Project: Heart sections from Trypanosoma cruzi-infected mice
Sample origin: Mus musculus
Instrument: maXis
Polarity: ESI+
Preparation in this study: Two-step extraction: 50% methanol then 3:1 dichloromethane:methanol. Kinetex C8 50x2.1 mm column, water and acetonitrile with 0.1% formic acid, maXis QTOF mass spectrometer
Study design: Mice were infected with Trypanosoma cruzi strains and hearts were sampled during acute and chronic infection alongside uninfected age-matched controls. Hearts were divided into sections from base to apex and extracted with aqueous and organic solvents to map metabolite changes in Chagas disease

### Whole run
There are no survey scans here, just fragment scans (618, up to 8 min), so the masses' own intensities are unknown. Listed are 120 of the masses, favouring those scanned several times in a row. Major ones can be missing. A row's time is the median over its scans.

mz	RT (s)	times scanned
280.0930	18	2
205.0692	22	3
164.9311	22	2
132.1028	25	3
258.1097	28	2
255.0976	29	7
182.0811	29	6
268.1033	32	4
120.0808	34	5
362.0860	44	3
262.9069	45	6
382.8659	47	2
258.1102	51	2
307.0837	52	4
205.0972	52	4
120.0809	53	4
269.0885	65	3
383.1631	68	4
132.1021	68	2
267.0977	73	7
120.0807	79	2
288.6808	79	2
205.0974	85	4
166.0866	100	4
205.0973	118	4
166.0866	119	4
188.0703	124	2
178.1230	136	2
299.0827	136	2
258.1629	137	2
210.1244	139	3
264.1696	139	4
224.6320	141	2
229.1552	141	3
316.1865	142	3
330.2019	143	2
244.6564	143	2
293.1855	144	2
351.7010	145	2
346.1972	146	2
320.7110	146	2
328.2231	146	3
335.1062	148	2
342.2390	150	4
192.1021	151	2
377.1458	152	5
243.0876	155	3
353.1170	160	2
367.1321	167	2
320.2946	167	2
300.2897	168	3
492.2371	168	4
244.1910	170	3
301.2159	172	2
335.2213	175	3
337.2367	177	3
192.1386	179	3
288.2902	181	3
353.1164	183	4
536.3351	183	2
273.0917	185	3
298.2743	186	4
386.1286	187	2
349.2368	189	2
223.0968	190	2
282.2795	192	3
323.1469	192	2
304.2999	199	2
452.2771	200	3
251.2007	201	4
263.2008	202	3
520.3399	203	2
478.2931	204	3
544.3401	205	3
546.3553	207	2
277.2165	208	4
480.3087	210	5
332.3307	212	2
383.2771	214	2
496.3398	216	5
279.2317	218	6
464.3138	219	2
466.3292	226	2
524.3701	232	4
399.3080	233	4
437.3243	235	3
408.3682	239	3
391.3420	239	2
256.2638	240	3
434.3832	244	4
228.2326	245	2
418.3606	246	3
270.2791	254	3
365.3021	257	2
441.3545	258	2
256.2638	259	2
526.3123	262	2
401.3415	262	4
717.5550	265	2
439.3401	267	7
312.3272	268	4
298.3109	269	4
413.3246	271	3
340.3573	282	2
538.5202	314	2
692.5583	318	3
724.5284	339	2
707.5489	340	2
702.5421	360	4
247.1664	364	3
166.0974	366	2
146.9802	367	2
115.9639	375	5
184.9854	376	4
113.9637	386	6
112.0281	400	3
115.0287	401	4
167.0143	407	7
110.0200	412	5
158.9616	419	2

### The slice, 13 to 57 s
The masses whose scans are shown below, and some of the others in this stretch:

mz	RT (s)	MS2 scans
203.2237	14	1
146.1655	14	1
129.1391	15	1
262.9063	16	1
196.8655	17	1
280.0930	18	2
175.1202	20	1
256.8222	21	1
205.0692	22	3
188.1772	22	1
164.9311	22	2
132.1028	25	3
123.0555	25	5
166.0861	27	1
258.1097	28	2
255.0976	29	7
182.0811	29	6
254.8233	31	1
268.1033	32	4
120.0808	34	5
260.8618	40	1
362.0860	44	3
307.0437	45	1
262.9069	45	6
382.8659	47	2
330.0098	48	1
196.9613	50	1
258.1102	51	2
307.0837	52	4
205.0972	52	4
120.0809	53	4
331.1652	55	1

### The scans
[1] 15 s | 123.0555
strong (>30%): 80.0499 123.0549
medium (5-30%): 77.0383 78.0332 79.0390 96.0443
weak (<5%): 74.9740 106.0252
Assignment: Likely Nicotinamide, NC(=O)c1cccnc1 (C6H6N2O, [M+H]+). Estimated probability 0.90. Likely class: Pyridines and derivatives.
Peaks:
- 78.0332 = C5H4N+
- 80.0499 = C5H6N+
- 96.0443 = C5H6NO+
- 123.0549 = C6H7N2O+ (precursor)
Candidates for C6H6N2O [M+H]+, with the chance of each:
- Nicotinamide, NC(=O)c1cccnc1: 0.90
- none of these: 0.10

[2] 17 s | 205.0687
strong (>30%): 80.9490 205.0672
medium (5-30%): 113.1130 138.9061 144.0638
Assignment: Tentative composition C6H14NaO6+. A better scan would help confirm this.

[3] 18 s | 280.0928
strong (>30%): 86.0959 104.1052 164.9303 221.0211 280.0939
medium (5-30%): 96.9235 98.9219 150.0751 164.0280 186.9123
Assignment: Ion formula C8H20NNaO6P+; adduct and structure open. Much of the strong signal is not assigned to this ion.

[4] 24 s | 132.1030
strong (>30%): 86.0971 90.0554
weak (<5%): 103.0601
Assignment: Tentatively Leucine, CC(C)CC(N)C(=O)O or a related isomer (C6H13NO2, [M+H]+). Estimated probability 0.63. Likely class: Carboxylic acids and derivatives.
Peaks:
- 86.0971 = C5H12N+
- 90.0554 = C3H8NO2+

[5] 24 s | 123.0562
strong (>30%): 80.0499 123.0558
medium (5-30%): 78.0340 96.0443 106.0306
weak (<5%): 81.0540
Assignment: Likely Nicotinamide, NC(=O)c1cccnc1 (C6H6N2O, [M+H]+). Estimated probability 0.90. Likely class: Pyridines and derivatives.
Peaks:
- 78.0340 = C5H4N+
- 80.0499 = C5H6N+
- 96.0443 = C5H6NO+
- 123.0558 = C6H7N2O+ (precursor)
Candidates for C6H6N2O [M+H]+, with the chance of each:
- Nicotinamide, NC(=O)c1cccnc1: 0.90
- none of these: 0.10

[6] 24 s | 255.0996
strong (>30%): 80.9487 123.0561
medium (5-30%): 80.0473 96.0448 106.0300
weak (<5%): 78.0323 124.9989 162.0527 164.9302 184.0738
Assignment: [M]+ of C11H15N2O5; best candidate, uncertain: Nicotinamide riboside, NC(=O)c1ccc[n+](C2OC(CO)C(O)C2O)c1. Estimated probability 0.66. Likely class: Organooxygen compounds.
Peaks:
- 96.0448 = C5H6NO+
- 123.0561 = C6H7N2O+
Candidates for C11H15N2O5 [M]+, with the chance of each:
- Nicotinamide riboside, NC(=O)c1ccc[n+](C2OC(CO)C(O)C2O)c1: 0.66
- NC(=O)c1ccc[n+](C2(CO)OCC(O)C2O)c1: 0.05
- none of these: 0.29

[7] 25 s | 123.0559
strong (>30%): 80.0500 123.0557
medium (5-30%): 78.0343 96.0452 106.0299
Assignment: Nicotinamide, NC(=O)c1cccnc1; C6H6N2O, [M+H]+. No standard was run. Estimated probability 0.90. Likely class: Pyridines and derivatives.
Peaks:
- 78.0343 = C5H4N+
- 80.0500 = C5H6N+
- 96.0452 = C5H6NO+
- 123.0557 = C6H7N2O+ (precursor)
Candidates for C6H6N2O [M+H]+, with the chance of each:
- Nicotinamide, NC(=O)c1cccnc1: 0.90
- none of these: 0.10

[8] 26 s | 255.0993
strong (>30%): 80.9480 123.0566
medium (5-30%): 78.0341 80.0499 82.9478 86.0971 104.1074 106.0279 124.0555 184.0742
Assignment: Ion formula C11H15N2O5+; adduct and structure open.

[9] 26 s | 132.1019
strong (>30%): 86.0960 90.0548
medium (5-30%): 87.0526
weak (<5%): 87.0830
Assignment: C6H14NO2+; most likely C6H13NO2 as [M+H]+. No structure assigned. Estimated probability 0.96. Likely class: Carboxylic acids and derivatives.
Peaks:
- 86.0960 = C5H12N+
- 90.0548 = C3H8NO2+
Candidates for C6H13NO2 [M+H]+, with the chance of each:
- Leucine, CC(C)CC(N)C(=O)O: 0.29
- Isoleucine, CCC(C)C(N)C(=O)O: 0.06
- none of these: 0.65

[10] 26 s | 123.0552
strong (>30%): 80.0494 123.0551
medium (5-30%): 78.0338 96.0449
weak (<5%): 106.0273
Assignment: Ion formula C6H7N2O+; adduct and structure open. Estimated probability 1.00. Likely class: Pyridines and derivatives.
Peaks:
- 78.0338 = C5H4N+
- 80.0494 = C5H6N+
- 96.0449 = C5H6NO+
- 123.0551 = C6H7N2O+ (precursor)

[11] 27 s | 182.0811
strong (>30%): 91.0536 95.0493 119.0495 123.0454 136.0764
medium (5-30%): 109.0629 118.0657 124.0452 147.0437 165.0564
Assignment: C9H11NO3, seen as [M+H]+. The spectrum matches Tyrosine, NC(Cc1ccc(O)cc1)C(=O)O (MSI level 2). (Carboxylic acids and derivatives).
Peaks:
- 91.0536 = C7H7+ benzyl/tropylium
- 95.0493 = C6H7O+ from *c1ccc(O)cc1
- 118.0657 = C8H8N+
- 119.0495 = C8H7O+
- 136.0764 = C8H10NO+ tyrosine immonium
- 147.0437 = C9H7O2+

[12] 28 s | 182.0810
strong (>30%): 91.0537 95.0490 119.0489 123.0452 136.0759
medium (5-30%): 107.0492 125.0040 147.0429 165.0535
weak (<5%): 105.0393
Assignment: Putatively Tyrosine (C9H11NO3, [M+H]+): NC(Cc1ccc(O)cc1)C(=O)O. Class: Carboxylic acids and derivatives.
Peaks:
- 91.0537 = C7H7+ benzyl/tropylium
- 95.0490 = C6H7O+ from *c1ccc(O)cc1
- 107.0492 = C7H7O+ hydroxybenzyl
- 119.0489 = C8H7O+
- 123.0452 = C7H7O2+
- 136.0759 = C8H10NO+ tyrosine immonium
- 147.0429 = C9H7O2+
- 165.0535 = C9H9O3+

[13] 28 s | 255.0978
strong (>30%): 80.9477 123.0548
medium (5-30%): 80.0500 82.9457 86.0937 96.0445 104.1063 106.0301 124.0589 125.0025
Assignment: [M]+ of C11H15N2O5; best candidate, uncertain: Nicotinamide riboside, NC(=O)c1ccc[n+](C2OC(CO)C(O)C2O)c1. Estimated probability 0.66. Likely class: Organooxygen compounds.
Peaks:
- 80.0500 = C5H6N+
- 96.0445 = C5H6NO+
- 123.0548 = C6H7N2O+
Candidates for C11H15N2O5 [M]+, with the chance of each:
- Nicotinamide riboside, NC(=O)c1ccc[n+](C2OC(CO)C(O)C2O)c1: 0.66
- NC(=O)c1ccc[n+](C2(CO)OCC(O)C2O)c1: 0.05
- none of these: 0.29

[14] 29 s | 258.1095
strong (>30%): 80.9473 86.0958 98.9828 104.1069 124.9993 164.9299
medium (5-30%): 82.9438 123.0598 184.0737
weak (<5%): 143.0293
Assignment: Tentative composition C8H21NO6P+. A better scan would help confirm this.

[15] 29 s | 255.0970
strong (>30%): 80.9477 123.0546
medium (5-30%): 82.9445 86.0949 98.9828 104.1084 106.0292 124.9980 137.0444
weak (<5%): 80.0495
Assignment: [M]+ of C11H15N2O5; best candidate, uncertain: Nicotinamide riboside, NC(=O)c1ccc[n+](C2OC(CO)C(O)C2O)c1. Estimated probability 0.66. Likely class: Organooxygen compounds.
Peaks:
- 80.0495 = C5H6N+
- 106.0292 = C6H4NO+
- 123.0546 = C6H7N2O+
- 124.9980 = C4HN2O3+
- 137.0444 = C4H9O5+
Candidates for C11H15N2O5 [M]+, with the chance of each:
- Nicotinamide riboside, NC(=O)c1ccc[n+](C2OC(CO)C(O)C2O)c1: 0.66
- NC(=O)c1ccc[n+](C2(CO)OCC(O)C2O)c1: 0.05
- none of these: 0.29

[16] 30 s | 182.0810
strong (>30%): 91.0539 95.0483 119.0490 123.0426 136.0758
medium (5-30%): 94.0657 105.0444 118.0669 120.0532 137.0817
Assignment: [M+H]+, C9H11NO3, NC(Cc1ccc(O)cc1)C(=O)O, Tyrosine [level 2]. Class: Organic acids and derivatives > Carboxylic acids and derivatives.
Peaks:
- 91.0539 = C7H7+ benzyl/tropylium
- 94.0657 = C6H8N+
- 95.0483 = C6H7O+ from *c1ccc(O)cc1
- 119.0490 = C8H7O+
- 136.0758 = C8H10NO+ tyrosine immonium

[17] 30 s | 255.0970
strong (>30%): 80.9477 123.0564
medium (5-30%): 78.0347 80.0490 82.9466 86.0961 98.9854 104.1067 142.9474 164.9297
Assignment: [M]+ of C11H15N2O5; best candidate, uncertain: Nicotinamide riboside, NC(=O)c1ccc[n+](C2OC(CO)C(O)C2O)c1. Estimated probability 0.66. Likely class: Organooxygen compounds.
Peaks:
- 78.0347 = C5H4N+
- 80.0490 = C5H6N+
- 86.0961 = C5H12N+
- 123.0564 = C6H7N2O+
Candidates for C11H15N2O5 [M]+, with the chance of each:
- Nicotinamide riboside, NC(=O)c1ccc[n+](C2OC(CO)C(O)C2O)c1: 0.66
- NC(=O)c1ccc[n+](C2(CO)OCC(O)C2O)c1: 0.05
- none of these: 0.29

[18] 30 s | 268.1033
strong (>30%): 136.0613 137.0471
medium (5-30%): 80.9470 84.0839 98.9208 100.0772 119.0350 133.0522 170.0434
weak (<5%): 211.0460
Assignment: Likely Adenosine, Nc1ncnc2c1ncn2C1OC(CO)C(O)C1O (C10H13N5O4, [M+H]+). Estimated probability 0.79. Likely class: Purine nucleosides.
Peaks:
- 119.0350 = C5H3N4+
- 136.0613 = C5H6N5+ protonated adenine
- 137.0471 = C7H7NO2+•
- 211.0460 = C7H7N4O4+
Candidates for C10H13N5O4 [M+H]+, with the chance of each:
- Adenosine, Nc1ncnc2c1ncn2C1OC(CO)C(O)C1O: 0.79
- none of these: 0.21

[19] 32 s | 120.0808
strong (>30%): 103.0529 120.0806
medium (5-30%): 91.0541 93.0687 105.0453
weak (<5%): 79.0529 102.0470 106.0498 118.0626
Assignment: Ion formula C8H10N+; adduct and structure open. A better scan would help confirm this.

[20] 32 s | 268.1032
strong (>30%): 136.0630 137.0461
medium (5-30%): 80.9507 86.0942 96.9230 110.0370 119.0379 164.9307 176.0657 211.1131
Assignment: C10H14N5O4+; most likely C10H13N5O4 as [M+H]+. No structure assigned. Estimated probability 0.84. Likely class: Purine nucleosides.
Peaks:
- 136.0630 = C7H8N2O+•
- 137.0461 = C5H5N4O+
- 176.0657 = C5H10N3O4+
Candidates for C10H13N5O4 [M+H]+, with the chance of each:
- Adenosine, Nc1ncnc2c1ncn2C1OC(CO)C(O)C1O: 0.14
- 2-(hydroxymethyl)-5-(2-imino-1H-purin-9-yl)oxolane-3,4-diol, N=c1nc2c(c[nH]1)ncn2C1OC(CO)C(O)C1O: 0.05
- Nc1nncc2c1ncn2C1OC(CO)C(O)C1O: 0.04
- none of these: 0.77

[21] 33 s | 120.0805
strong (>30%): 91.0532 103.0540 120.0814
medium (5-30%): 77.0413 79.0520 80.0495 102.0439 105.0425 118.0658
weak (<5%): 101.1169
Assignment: Ion formula C8H10N+; adduct and structure open. Estimated probability 1.00.
Peaks:
- 80.0495 = C5H6N+
- 91.0532 = C7H7+
- 103.0540 = C8H7+
- 120.0814 = C8H10N+ (precursor)

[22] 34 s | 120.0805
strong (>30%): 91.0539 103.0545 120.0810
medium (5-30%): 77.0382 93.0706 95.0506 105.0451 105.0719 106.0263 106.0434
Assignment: Ion formula C8H10N+; adduct and structure open. Estimated probability 1.00.
Peaks:
- 77.0382 = C6H5+
- 91.0539 = C7H7+
- 93.0706 = C7H9+
- 103.0545 = C8H7+
- 120.0810 = C8H10N+ (precursor)

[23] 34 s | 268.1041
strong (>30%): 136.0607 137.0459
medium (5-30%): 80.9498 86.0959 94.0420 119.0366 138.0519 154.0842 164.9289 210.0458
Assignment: Likely Adenosine, Nc1ncnc2c1ncn2C1OC(CO)C(O)C1O (C10H13N5O4, [M+H]+). Estimated probability 0.76. Likely class: Purine nucleosides.
Peaks:
- 137.0459 = C5H5N4O+
Candidates for C10H13N5O4 [M+H]+, with the chance of each:
- Adenosine, Nc1ncnc2c1ncn2C1OC(CO)C(O)C1O: 0.76
- none of these: 0.24

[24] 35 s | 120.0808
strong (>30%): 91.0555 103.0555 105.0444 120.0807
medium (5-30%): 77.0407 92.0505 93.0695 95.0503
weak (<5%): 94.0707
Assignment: Tentative composition C8H10N+. A better scan would help confirm this.

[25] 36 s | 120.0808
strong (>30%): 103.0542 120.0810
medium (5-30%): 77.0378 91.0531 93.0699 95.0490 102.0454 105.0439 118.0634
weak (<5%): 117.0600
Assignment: Ion formula C8H10N+; adduct and structure open. Estimated probability 1.00.
Peaks:
- 77.0378 = C6H5+
- 91.0531 = C7H7+
- 93.0699 = C7H9+
- 103.0542 = C8H7+
- 120.0810 = C8H10N+ (precursor)

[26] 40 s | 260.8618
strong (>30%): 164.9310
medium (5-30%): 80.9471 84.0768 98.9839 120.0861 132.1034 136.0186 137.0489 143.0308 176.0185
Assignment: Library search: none. No formula scored well.

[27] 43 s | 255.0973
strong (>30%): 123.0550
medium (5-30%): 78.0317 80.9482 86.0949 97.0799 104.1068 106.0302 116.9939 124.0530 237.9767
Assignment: Ion formula C11H15N2O5+; adduct and structure open. Estimated probability 0.99.
Peaks:
- 116.9939 = C2HN2O4+
- 123.0550 = C6H7N2O+

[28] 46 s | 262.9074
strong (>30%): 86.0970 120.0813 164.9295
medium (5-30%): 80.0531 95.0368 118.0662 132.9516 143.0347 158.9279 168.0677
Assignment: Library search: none. No formula scored well. Losses from the precursor: H3PO4 to 164.9295.

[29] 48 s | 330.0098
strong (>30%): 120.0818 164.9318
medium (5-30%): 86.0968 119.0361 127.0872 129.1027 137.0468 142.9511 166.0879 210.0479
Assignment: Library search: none. No formula scored well. Low-mass fragments fit 129.1027 C6H13N2O+, 127.0872 C6H11N2O+, 120.0818 C8H10N+, 86.0968 C5H12N+.

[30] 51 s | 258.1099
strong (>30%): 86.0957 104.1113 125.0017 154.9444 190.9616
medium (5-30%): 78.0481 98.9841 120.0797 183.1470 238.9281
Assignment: Ion formula C8H21NO6P+; adduct and structure open. Estimated probability 0.92.
Peaks:
- 86.0957 = C5H12N+
- 98.9841 = H4O4P+
- 120.0797 = C8H10N+

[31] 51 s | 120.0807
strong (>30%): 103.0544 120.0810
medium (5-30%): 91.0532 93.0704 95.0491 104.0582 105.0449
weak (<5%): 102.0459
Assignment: Ion formula C8H10N+; adduct and structure open. Estimated probability 1.00.
Peaks:
- 91.0532 = C7H7+
- 93.0704 = C7H9+
- 103.0544 = C8H7+
- 120.0810 = C8H10N+ (precursor)

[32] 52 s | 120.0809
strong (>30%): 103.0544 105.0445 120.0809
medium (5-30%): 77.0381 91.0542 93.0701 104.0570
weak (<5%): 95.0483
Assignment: Ion formula C8H10N+; adduct and structure open. Estimated probability 1.00.
Peaks:
- 77.0381 = C6H5+
- 91.0542 = C7H7+
- 93.0701 = C7H9+
- 103.0544 = C8H7+
- 120.0809 = C8H10N+ (precursor)

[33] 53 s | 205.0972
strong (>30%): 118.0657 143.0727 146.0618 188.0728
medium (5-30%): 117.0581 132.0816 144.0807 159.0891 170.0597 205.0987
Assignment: C11H13N2O2+; most likely C11H12N2O2 as [M+H]+. No structure assigned. Estimated probability 0.95.
Peaks:
- 117.0581 = C8H7N+•
- 118.0657 = C8H8N+
- 132.0816 = C9H10N+
- 143.0727 = C10H9N+•
- 144.0807 = C10H10N+
- 170.0597 = C11H8NO+
- 205.0987 = C11H13N2O2+ (precursor)

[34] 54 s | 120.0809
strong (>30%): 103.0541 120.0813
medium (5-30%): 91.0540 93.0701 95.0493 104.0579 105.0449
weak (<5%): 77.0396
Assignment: Ion formula C8H10N+; adduct and structure open. Estimated probability 1.00.
Peaks:
- 77.0396 = C6H5+
- 91.0540 = C7H7+
- 93.0701 = C7H9+
- 103.0541 = C8H7+
- 120.0813 = C8H10N+ (precursor)

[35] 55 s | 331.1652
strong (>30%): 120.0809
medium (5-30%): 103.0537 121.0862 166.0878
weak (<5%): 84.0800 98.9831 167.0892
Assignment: Ion formula C18H23N2O4+; adduct and structure open. Estimated probability 0.96. Likely class: Carboxylic acids and derivatives.
Peaks:
- 103.0537 = C8H7+
- 120.0809 = C8H10N+

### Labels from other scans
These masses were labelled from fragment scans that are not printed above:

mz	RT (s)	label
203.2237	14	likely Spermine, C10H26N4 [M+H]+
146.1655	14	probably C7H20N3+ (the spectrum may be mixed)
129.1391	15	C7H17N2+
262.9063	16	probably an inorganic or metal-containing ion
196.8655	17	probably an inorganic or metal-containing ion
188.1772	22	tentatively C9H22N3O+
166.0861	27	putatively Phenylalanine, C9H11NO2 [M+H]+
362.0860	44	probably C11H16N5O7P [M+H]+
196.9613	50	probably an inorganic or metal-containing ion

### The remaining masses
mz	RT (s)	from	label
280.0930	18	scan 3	probably C8H20NNaO6P+ (the spectrum may be mixed)
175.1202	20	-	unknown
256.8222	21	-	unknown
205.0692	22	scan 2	tentatively C6H14NaO6+
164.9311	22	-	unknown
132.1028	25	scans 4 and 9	tentatively Leucine or an isomer, C6H13NO2 [M+H]+
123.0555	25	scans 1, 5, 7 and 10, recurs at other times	likely Nicotinamide, C6H6N2O [M+H]+ (perhaps background, or a peak's tail)
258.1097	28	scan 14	tentatively C8H21NO6P+
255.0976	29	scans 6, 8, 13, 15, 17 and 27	tentatively Nicotinamide riboside, C11H15N2O5 [M]+
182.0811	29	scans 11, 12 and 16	putatively Tyrosine, C9H11NO3 [M+H]+
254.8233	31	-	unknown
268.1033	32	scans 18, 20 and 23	likely Adenosine, C10H13N5O4 [M+H]+
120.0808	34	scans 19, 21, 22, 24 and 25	probably C8H10N+
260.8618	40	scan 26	unknown
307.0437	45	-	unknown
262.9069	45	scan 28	unknown
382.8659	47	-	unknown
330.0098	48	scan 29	unknown
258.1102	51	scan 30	C8H21NO6P+
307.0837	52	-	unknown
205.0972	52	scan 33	probably C11H12N2O2 [M+H]+
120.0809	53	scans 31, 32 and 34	C8H10N+
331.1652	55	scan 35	C18H23N2O4+